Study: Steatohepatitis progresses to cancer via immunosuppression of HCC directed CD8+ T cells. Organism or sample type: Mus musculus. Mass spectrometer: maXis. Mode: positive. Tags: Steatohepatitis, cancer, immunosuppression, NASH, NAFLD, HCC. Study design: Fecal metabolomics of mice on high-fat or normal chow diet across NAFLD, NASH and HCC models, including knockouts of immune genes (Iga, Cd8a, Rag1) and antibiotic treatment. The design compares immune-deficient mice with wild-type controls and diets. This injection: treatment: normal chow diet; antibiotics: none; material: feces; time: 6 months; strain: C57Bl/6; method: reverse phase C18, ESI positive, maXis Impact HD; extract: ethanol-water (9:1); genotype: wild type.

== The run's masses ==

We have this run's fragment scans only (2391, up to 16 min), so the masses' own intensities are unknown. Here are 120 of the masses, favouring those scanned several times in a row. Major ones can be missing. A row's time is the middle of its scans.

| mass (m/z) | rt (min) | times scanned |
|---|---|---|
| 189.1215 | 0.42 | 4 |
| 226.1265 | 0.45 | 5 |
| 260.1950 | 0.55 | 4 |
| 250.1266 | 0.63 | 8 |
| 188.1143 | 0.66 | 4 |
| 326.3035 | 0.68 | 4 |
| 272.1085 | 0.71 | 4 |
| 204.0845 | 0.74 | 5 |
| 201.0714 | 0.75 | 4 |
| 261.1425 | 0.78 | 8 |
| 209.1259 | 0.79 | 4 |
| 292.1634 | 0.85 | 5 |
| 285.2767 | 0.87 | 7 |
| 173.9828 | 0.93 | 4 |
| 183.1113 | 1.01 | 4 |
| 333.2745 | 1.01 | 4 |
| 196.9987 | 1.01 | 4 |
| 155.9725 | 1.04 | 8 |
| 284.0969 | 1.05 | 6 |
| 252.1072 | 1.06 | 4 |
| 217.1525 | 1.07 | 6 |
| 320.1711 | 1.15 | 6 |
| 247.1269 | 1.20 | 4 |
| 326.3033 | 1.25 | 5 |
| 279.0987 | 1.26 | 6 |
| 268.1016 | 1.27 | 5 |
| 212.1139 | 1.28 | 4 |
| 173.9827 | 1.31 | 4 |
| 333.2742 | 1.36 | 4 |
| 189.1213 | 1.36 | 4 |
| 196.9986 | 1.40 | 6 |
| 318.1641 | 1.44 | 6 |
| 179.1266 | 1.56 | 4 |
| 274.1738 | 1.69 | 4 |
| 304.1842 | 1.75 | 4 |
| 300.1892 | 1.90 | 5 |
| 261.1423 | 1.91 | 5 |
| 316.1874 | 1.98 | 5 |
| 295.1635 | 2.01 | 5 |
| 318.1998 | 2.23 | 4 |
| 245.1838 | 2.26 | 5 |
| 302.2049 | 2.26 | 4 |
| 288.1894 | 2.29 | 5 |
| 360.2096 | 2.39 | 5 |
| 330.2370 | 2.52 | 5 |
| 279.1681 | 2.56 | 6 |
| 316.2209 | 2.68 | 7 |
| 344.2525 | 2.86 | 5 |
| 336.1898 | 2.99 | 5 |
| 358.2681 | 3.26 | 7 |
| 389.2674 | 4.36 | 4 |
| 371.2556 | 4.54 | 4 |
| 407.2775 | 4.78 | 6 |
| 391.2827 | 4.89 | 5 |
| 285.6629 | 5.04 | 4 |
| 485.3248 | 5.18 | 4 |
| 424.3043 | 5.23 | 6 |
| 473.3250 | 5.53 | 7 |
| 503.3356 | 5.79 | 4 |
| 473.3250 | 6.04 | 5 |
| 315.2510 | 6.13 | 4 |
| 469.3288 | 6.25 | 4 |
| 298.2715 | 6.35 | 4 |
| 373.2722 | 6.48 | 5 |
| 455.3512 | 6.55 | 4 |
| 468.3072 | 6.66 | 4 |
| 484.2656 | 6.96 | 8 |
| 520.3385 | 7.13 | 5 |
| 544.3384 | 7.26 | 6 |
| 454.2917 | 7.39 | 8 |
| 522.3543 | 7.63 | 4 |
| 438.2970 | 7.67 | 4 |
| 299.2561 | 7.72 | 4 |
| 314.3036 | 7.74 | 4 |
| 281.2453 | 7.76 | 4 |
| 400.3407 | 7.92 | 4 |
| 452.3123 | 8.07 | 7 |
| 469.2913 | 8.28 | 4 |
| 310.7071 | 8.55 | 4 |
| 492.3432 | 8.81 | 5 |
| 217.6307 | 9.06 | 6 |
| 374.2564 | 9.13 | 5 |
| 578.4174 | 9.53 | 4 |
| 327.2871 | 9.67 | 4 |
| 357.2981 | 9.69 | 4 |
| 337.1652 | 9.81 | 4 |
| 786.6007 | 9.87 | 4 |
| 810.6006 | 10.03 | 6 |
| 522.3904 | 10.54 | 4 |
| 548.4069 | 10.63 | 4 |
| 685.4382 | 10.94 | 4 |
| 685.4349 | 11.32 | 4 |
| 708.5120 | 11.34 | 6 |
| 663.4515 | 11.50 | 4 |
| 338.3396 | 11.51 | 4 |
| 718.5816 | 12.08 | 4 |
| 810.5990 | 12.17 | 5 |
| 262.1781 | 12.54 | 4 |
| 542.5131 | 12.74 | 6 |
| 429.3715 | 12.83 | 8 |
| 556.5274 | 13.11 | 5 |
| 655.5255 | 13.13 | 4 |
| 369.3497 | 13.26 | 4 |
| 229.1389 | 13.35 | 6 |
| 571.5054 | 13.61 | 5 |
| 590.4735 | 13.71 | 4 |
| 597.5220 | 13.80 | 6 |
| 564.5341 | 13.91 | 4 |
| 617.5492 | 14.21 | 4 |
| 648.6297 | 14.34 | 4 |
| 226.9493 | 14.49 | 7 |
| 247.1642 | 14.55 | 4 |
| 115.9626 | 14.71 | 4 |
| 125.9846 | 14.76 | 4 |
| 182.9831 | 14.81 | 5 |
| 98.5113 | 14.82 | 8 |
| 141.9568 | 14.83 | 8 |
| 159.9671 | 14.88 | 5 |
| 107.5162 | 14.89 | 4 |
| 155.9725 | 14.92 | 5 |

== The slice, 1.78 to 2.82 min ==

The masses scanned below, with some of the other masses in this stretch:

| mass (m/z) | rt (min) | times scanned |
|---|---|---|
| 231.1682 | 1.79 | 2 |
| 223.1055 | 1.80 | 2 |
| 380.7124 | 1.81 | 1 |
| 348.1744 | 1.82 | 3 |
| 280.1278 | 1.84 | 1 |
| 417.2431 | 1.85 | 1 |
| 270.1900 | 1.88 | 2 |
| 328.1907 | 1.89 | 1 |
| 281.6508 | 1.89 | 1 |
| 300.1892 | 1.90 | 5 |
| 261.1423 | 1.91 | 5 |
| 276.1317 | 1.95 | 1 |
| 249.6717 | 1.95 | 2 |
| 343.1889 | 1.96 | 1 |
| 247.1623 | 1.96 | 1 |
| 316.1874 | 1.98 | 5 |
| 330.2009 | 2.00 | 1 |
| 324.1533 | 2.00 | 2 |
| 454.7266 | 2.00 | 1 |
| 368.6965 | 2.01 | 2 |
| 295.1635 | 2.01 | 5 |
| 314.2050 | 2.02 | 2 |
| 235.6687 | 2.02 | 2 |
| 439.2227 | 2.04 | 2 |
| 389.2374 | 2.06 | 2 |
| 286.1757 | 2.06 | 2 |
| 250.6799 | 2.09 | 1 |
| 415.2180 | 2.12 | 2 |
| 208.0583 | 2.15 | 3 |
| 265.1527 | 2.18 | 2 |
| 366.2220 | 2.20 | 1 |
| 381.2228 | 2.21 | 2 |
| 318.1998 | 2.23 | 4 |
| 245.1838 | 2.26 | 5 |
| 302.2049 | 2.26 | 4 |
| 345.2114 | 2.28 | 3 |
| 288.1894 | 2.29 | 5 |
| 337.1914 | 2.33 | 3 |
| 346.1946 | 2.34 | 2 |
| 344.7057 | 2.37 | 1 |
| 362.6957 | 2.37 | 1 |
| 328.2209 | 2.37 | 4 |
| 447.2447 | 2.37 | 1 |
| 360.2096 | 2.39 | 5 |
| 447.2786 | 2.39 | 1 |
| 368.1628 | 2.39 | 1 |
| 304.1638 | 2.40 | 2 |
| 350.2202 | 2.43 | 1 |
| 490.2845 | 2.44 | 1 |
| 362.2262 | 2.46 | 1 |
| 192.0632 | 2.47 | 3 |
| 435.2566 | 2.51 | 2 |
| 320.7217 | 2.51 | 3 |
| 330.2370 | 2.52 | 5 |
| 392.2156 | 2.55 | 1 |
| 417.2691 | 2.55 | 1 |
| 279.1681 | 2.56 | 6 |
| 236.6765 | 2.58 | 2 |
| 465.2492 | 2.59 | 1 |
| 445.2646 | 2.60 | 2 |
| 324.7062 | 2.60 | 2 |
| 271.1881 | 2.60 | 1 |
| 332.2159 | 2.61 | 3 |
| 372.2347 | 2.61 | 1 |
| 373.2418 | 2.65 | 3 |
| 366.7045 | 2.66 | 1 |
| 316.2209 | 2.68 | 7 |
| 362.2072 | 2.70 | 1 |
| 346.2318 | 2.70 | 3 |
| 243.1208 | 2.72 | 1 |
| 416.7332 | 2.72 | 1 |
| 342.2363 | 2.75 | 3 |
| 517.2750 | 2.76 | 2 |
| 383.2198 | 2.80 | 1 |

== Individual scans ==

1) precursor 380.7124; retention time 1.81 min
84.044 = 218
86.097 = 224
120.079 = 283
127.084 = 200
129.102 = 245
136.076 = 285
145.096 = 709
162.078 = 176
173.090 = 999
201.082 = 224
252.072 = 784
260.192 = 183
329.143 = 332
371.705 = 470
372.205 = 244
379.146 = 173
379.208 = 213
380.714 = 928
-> Fragments with one fitting formula: 86.097 C5H12N+. Often a marker: 86.097 (leucine or isoleucine immonium); isomers are possible.

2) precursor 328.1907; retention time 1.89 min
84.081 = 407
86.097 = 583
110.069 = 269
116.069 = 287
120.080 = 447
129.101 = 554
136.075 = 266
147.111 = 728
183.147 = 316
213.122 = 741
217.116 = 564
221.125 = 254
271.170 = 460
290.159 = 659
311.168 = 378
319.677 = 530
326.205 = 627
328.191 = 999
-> Fragments with one fitting formula: 116.069 C5H10NO2+, 86.097 C5H12N+, 84.081 C5H10N+. Often a marker: 86.097 (leucine or isoleucine immonium), 84.081 (lysine or pipecolate immonium); isomers are possible.

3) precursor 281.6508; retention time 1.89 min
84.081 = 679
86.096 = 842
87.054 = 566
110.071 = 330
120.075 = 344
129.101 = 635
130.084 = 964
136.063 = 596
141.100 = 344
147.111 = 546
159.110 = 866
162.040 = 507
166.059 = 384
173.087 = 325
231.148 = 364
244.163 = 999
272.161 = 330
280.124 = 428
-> Unassigned.

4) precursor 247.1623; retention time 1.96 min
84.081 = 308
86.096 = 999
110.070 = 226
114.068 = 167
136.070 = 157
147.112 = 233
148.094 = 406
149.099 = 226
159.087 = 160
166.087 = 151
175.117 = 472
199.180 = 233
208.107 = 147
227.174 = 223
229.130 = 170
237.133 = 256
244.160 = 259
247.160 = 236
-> Best ion formula, uncertain: C11H23N2O4+. Another ion of the same compound would help confirm this. Estimated probability 0.55.
Peaks:
- 84.081 C5H10N+
- 86.096 C5H12N+
- 147.112 C6H15N2O2+
- 148.094 C6H14NO3+ (C5H9NO lost)
- 166.087 C9H12NO2+

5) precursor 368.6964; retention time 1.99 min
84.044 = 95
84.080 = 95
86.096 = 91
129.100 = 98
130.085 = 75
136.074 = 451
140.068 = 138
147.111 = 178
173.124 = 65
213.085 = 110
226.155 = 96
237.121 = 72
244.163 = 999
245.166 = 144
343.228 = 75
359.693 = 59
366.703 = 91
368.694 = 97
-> Fragments with one fitting formula: 86.096 C5H12N+, 84.080 C5H10N+.

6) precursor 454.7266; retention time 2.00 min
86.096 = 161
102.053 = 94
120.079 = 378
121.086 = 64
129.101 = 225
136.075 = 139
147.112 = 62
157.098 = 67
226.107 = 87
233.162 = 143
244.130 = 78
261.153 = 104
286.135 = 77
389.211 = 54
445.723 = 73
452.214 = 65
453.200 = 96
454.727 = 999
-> Fragments with one fitting formula: 102.053 C4H8NO2+, 86.096 C5H12N+. Often a marker: 86.096 (leucine or isoleucine immonium); isomers are possible.

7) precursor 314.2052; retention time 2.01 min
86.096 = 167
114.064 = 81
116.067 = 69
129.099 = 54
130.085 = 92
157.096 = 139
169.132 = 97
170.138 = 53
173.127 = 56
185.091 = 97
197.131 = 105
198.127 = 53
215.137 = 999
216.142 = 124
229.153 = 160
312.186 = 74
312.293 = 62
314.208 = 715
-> Ion C15H28N3O4+, likely [M+H]+ of C15H27N3O4; structure open. Estimated probability 0.90.
Peaks:
- 86.096 C5H12N+
- 114.064 C4H8N3O+
- 130.085 C6H12NO2+
- 157.096 C7H13N2O2+
- 169.132 C9H17N2O+
- 173.127 C8H17N2O2+
- 185.091 C8H13N2O3+
- 198.127 C14H16N+
- 215.137 C10H19N2O3+ (C5H9NO lost)
- 229.153 C11H21N2O3+ (C4H7NO lost)
- 314.208 C15H28N3O4+ precursor

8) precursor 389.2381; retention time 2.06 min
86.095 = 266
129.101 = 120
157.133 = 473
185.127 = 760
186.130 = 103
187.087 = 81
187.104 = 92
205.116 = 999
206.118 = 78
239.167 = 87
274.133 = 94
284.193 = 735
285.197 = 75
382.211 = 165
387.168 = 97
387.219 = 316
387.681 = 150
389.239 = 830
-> Ion C17H33N4O6+, likely [M+H]+ of C17H32N4O6; structure open. Estimated probability 0.94. Likely class: Polypeptides.
Peaks:
- 86.095 C5H12N+
- 129.101 C6H13N2O+
- 157.133 C8H17N2O+
- 185.127 C9H17N2O2+
- 187.087 C11H11N2O+
- 187.104 C8H15N2O3+
- 205.116 C8H17N2O4+
- 239.167 C8H23N4O4+
- 284.193 C14H26N3O3+
- 389.239 C17H33N4O6+ precursor
Ranked candidates for C17H32N4O6 [M+H]+:
- Ala-Leu-Val-Ser, CC(C)CC(NC(=O)C(C)N)C(=O)NC(C(=O)NC(CO)C(=O)O)C(C)C 18%
- CCC(C)C(NC(=O)C(C)N)C(=O)NC(C(=O)NC(CO)C(=O)O)C(C)C (in silico) 4%
- none of these 78%

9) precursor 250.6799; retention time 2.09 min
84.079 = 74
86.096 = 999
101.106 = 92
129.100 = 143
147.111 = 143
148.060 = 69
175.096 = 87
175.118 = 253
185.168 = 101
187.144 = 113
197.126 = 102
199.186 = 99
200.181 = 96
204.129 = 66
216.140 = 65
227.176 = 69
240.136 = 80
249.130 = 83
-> Unknown.

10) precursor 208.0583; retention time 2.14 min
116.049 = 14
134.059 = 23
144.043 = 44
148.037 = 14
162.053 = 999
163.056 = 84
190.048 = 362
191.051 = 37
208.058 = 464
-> The ion is C10H10NO4+. Estimated probability 1.00.
Peaks:
- 144.043 C9H6NO+ (CH2O2 + H2O lost)
- 162.053 C9H8NO2+ (CH2O2 lost)
- 190.048 C10H8NO3+ (H2O lost)
- 208.058 C10H10NO4+ precursor

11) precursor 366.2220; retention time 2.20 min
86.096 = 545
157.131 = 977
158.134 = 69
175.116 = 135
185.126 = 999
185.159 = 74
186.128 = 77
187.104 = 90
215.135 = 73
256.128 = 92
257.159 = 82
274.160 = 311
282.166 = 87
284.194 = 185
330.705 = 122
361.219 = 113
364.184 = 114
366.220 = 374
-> Fragments with one fitting formula: 86.096 C5H12N+. Often a marker: 86.096 (leucine or isoleucine immonium); isomers are possible.

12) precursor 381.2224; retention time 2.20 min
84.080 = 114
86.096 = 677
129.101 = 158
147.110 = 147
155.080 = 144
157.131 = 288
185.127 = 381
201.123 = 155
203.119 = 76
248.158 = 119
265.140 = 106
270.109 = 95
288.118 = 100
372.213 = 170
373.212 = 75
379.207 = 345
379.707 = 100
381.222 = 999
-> Fragments with one fitting formula: 147.110 C6H15N2O2+, 86.096 C5H12N+, 84.080 C5H10N+. Often a marker: 86.096 (leucine or isoleucine immonium), 84.080 (lysine or pipecolate immonium); isomers are possible.

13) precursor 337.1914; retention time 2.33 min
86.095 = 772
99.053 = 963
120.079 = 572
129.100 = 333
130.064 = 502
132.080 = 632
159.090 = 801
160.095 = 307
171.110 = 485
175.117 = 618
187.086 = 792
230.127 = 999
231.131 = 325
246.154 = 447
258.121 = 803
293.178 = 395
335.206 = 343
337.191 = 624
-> Fragments with one fitting formula: 86.095 C5H12N+. Often a marker: 86.095 (leucine or isoleucine immonium); isomers are possible.

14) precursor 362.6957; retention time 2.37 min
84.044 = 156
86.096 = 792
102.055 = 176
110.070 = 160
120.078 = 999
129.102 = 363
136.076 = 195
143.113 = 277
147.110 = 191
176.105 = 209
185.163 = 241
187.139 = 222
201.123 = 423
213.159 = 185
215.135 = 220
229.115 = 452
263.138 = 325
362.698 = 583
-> Fragments with one fitting formula: 102.055 C4H8NO2+, 86.096 C5H12N+. Often a marker: 86.096 (leucine or isoleucine immonium); isomers are possible.

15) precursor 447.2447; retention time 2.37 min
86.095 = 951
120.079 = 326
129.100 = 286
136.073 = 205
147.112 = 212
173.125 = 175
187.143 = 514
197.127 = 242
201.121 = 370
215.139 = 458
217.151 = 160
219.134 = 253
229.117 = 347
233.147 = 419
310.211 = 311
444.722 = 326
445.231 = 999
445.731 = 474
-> Formula candidates: C24H35N2O6+, score 0.27. Fragments with one fitting formula: 86.095 C5H12N+. Often a marker: 86.095 (leucine or isoleucine immonium); isomers are possible.

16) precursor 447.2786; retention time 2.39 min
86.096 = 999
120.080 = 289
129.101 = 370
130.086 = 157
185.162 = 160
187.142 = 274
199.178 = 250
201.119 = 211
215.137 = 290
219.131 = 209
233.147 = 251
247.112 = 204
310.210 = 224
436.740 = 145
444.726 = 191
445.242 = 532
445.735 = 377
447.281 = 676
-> Fragments with one fitting formula: 86.096 C5H12N+. Often a marker: 86.096 (leucine or isoleucine immonium); isomers are possible.

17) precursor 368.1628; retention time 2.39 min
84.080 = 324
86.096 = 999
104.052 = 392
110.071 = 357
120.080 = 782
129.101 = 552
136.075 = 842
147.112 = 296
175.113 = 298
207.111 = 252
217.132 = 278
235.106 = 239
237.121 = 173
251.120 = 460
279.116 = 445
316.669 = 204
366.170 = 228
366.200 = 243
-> Formula candidates: C17H26N3O4S+, score 0.14. Fragments with one fitting formula: 86.096 C5H12N+, 84.080 C5H10N+. Often a marker: 86.096 (leucine or isoleucine immonium), 84.080 (lysine or pipecolate immonium); isomers are possible.

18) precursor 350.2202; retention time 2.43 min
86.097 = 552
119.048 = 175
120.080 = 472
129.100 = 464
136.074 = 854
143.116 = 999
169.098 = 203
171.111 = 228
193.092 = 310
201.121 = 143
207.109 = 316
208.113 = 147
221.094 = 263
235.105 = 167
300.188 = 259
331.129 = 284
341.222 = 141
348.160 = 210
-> Fragments with one fitting formula: 86.097 C5H12N+. Often a marker: 86.097 (leucine or isoleucine immonium); isomers are possible.

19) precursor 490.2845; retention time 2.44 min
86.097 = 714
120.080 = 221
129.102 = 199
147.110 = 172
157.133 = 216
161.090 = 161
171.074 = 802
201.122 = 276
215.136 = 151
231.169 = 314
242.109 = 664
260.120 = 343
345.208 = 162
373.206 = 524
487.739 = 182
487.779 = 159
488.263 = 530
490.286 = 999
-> Fragments with one fitting formula: 147.110 C6H15N2O2+, 86.097 C5H12N+. Often a marker: 86.097 (leucine or isoleucine immonium); isomers are possible.

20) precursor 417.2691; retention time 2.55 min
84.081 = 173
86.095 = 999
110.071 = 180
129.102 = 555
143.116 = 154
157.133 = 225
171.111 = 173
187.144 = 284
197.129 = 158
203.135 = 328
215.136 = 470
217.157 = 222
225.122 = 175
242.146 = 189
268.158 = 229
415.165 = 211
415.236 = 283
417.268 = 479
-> Best ion formula, uncertain: C19H37N4O6+. A better scan would help confirm this. Estimated probability 0.69.
Peaks:
- 84.081 C5H10N+
- 86.095 C5H12N+
- 110.071 C5H8N3+
- 129.102 C6H13N2O+
- 143.116 C7H15N2O+
- 157.133 C8H17N2O+
- 171.111 C8H15N2O2+
- 187.144 C9H19N2O2+
- 203.135 C9H19N2O3+
- 215.136 C10H19N2O3+
- 217.157 C15H21O+
- 225.122 C11H17N2O3+
- 242.146 C11H20N3O3+
- 417.268 C19H37N4O6+ precursor

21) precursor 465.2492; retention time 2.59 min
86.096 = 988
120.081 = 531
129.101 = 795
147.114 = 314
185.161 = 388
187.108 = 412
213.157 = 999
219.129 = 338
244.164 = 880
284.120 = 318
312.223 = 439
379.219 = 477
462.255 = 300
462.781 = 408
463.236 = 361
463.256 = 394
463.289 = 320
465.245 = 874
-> Fragments with one fitting formula: 86.096 C5H12N+. Often a marker: 86.096 (leucine or isoleucine immonium); isomers are possible.

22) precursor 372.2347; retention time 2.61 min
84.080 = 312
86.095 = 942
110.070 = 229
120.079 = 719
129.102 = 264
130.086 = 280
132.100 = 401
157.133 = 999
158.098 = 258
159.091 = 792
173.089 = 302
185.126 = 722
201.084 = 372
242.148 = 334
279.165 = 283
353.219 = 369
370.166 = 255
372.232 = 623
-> Fragments with one fitting formula: 86.095 C5H12N+, 84.080 C5H10N+. Often a marker: 86.095 (leucine or isoleucine immonium), 84.080 (lysine or pipecolate immonium); isomers are possible.

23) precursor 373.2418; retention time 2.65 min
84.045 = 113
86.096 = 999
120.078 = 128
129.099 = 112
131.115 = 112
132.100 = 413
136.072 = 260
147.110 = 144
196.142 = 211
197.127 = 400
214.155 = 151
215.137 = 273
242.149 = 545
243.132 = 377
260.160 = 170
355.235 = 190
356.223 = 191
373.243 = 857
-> Ion C17H33N4O5+, likely [M+H]+ of C17H32N4O5; structure open. Estimated probability 0.96.
Peaks:
- 84.045 C4H6NO+
- 86.096 C5H12N+
- 120.078 C8H10N+
- 132.100 C6H14NO2+
- 147.110 C6H15N2O2+
- 196.142 C10H18N3O+
- 197.127 C10H17N2O2+
- 215.137 C10H19N2O3+
- 242.149 C11H20N3O3+
- 243.132 C11H19N2O4+
- 355.235 C17H31N4O4+ (H2O lost)
- 373.243 C17H33N4O5+ precursor

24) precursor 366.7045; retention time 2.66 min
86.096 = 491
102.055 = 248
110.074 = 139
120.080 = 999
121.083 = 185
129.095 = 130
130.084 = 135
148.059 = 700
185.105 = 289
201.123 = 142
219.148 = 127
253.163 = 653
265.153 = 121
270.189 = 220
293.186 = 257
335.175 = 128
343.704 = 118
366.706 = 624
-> Fragments with one fitting formula: 102.055 C4H8NO2+, 86.096 C5H12N+. Often a marker: 86.096 (leucine or isoleucine immonium); isomers are possible.

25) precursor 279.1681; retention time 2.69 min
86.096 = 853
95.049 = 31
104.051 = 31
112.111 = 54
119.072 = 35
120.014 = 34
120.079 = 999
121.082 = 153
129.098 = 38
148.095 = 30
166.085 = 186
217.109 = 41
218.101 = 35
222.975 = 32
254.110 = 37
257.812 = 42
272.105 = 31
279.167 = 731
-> Tentatively H-Leu-Phe-OH, CC(C)CC(N)C(=O)NC(Cc1ccccc1)C(=O)O or a related isomer (C15H22N2O3, [M+H]+). Estimated probability 0.50. Likely class: Carboxylic acids and derivatives.
Peaks:
- 86.096 C5H12N+
- 112.111 C7H14N+
- 120.079 C8H10N+
- 166.085 C9H12NO2+
- 279.167 C15H23N2O3+ precursor

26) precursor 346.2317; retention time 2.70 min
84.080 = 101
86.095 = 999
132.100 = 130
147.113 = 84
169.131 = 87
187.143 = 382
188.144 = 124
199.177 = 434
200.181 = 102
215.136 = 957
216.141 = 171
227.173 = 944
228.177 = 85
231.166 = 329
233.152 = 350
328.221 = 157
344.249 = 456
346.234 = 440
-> Ion C16H32N3O5+, likely [M+H]+ of C16H31N3O5; structure open. Estimated probability 0.94.
Peaks:
- 84.080 C5H10N+
- 86.095 C5H12N+
- 132.100 C6H14NO2+
- 147.113 C6H15N2O2+
- 169.131 C9H17N2O+
- 187.143 C9H19N2O2+
- 199.177 C11H23N2O+
- 215.136 C10H19N2O3+
- 227.173 C12H23N2O2+
- 231.166 C11H23N2O3+
- 233.152 C15H21O2+
- 328.221 C16H30N3O4+ (H2O lost)
- 346.234 C16H32N3O5+ precursor

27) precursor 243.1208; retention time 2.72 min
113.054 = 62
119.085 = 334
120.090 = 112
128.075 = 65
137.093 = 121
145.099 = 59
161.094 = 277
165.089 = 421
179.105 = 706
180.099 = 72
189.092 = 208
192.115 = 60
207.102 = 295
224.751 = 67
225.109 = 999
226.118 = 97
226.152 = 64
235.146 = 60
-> Ion C12H19O5+, likely [M+H]+ of C12H18O5; structure open. Estimated probability 0.94.
Peaks:
- 119.085 C9H11+
- 137.093 C9H13O+
- 145.099 C11H13+
- 161.094 C11H13O+
- 165.089 C10H13O2+ (C2H6O3 lost)
- 179.105 C11H15O2+ (CH2O2 + H2O lost)
- 207.102 C12H15O3+ (2 H2O lost)
- 225.109 C12H17O4+ (H2O lost)
Ranked candidates for C12H18O5 [M+H]+:
- O=C(O)CCC12CCCCC1(O)OC(=O)CC2 10%
- O=C(O)CCC1(CCC(=O)O)CCCCC1=O 9%
- O=C(O)CCCCC1C(=O)CCC1CC(=O)O (in silico) 7%
- CC1CCC(CC(=O)O)C(CCC(=O)O)C1=O 5%
- 3-[3-(2-carboxyethyl)-2-oxocyclohexyl]propanoic acid, O=C(O)CCC1CCCC(CCC(=O)O)C1=O 4%
- none of these 65%

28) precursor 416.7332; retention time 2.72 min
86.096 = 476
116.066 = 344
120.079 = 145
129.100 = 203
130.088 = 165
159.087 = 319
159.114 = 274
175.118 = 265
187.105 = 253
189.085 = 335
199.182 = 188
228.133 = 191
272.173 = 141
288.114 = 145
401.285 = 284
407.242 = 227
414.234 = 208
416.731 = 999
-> Fragments with one fitting formula: 86.096 C5H12N+. Often a marker: 86.096 (leucine or isoleucine immonium); isomers are possible.

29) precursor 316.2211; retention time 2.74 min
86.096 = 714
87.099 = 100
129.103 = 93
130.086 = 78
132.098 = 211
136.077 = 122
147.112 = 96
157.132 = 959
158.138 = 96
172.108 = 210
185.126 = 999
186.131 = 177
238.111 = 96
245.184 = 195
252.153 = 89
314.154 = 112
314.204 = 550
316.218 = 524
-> Ion C15H30N3O4+, likely [M+H]+ of C15H29N3O4; structure open. Estimated probability 0.96.
Peaks:
- 86.096 C5H12N+
- 129.103 C6H13N2O+
- 130.086 C6H12NO2+
- 147.112 C6H15N2O2+
- 157.132 C8H17N2O+
- 172.108 C7H14N3O2+
- 185.126 C9H17N2O2+
- 245.184 C12H25N2O3+ (C3H5NO lost)
- 316.218 C15H30N3O4+ precursor
Ranked candidates for C15H29N3O4 [M+H]+:
- Ala-Leu-Leu, CC(C)CC(NC(=O)C(CC(C)C)NC(=O)C(C)N)C(=O)O 6%
- Ala-Ile-Ile, CCC(C)C(NC(=O)C(NC(=O)C(C)N)C(C)CC)C(=O)O 4%
- Ala-Leu-Ile, CCC(C)C(NC(=O)C(CC(C)C)NC(=O)C(C)N)C(=O)O 3%
- Ala-Ile-Leu, CCC(C)C(NC(=O)C(C)N)C(=O)NC(CC(C)C)C(=O)O 3%
- none of these 84%

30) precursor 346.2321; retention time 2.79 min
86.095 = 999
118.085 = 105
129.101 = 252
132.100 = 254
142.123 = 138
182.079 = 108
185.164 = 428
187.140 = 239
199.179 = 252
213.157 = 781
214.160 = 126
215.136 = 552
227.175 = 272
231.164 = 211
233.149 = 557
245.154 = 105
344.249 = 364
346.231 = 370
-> Ion C16H32N3O5+, likely [M+H]+ of C16H31N3O5; structure open. Estimated probability 0.91. Likely class: Polypeptides.
Peaks:
- 86.095 C5H12N+
- 118.085 C5H12NO2+
- 129.101 C6H13N2O+
- 132.100 C6H14NO2+
- 182.079 C9H12NO3+
- 185.164 C10H21N2O+
- 199.179 C11H23N2O+
- 213.157 C11H21N2O2+
- 215.136 C10H19N2O3+
- 227.175 C12H23N2O2+
- 346.231 C16H32N3O5+ precursor

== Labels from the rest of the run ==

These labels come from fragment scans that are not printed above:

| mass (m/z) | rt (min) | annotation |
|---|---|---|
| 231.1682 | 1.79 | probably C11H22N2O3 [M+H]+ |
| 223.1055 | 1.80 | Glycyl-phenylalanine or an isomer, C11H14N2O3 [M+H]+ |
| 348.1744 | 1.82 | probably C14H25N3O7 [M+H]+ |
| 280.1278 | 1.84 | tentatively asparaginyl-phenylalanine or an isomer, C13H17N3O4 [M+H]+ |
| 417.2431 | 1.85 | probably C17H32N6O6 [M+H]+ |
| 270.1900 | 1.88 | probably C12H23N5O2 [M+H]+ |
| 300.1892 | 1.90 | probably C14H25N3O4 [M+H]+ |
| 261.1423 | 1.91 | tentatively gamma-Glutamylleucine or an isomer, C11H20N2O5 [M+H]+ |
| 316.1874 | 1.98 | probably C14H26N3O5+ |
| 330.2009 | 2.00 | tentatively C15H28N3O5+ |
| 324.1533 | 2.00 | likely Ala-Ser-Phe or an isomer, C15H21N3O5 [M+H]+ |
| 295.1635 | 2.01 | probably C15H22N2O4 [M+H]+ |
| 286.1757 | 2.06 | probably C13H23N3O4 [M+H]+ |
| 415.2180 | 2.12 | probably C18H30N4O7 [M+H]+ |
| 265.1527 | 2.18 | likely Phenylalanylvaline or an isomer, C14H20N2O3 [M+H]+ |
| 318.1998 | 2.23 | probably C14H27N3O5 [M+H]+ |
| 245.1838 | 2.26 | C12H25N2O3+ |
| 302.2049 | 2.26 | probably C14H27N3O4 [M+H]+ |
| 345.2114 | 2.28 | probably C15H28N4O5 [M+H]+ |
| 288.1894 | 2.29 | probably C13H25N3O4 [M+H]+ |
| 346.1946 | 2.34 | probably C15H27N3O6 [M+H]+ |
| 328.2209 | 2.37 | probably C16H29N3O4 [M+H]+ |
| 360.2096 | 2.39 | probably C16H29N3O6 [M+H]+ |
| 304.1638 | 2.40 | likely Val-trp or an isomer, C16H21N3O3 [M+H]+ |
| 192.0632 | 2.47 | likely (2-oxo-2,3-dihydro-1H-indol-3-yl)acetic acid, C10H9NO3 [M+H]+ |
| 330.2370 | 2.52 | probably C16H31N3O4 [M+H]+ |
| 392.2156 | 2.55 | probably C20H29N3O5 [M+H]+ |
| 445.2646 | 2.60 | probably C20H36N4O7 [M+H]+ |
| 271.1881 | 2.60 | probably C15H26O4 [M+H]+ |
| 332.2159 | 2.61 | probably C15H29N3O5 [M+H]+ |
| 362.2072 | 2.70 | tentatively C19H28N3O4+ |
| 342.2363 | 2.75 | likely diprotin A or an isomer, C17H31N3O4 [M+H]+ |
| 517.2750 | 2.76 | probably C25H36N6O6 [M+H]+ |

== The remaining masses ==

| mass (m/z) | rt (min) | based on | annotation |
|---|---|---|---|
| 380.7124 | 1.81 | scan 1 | no label |
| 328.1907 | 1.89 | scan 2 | no label |
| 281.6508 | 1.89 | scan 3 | no label |
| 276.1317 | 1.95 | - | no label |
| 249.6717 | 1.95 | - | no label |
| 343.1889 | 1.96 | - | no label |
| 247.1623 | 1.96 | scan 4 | tentatively C11H23N2O4+ |
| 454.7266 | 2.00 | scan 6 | no label |
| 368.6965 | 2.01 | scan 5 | no label |
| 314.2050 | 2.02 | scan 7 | probably C15H27N3O4 [M+H]+ |
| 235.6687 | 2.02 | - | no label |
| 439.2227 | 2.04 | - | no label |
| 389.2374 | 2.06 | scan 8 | probably C17H32N4O6 [M+H]+ |
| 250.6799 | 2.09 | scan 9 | no label |
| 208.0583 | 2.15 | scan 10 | C10H10NO4+ |
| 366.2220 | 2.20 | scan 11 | no label |
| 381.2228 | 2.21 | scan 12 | no label |
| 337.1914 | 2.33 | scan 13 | no label |
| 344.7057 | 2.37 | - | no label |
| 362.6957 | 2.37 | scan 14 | no label |
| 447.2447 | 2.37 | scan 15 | no label |
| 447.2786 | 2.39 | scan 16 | no label |
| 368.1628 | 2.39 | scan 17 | no label |
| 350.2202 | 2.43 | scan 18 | no label |
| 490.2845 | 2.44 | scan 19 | no label |
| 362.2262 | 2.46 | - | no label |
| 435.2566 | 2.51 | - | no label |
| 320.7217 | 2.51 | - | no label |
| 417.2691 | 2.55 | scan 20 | tentatively C19H37N4O6+ |
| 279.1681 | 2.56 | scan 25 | tentatively H-Leu-Phe-OH or an isomer, C15H22N2O3 [M+H]+ |
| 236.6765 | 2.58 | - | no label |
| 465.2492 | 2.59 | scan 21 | no label |
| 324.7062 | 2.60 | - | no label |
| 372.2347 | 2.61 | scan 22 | no label |
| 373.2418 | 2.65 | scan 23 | probably C17H32N4O5 [M+H]+ |
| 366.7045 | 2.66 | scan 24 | no label |
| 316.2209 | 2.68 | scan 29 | probably C15H29N3O4 [M+H]+ |
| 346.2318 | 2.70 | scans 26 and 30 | probably C16H31N3O5 [M+H]+ |
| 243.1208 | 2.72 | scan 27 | probably C12H18O5 [M+H]+ |
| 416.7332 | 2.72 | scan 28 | no label |
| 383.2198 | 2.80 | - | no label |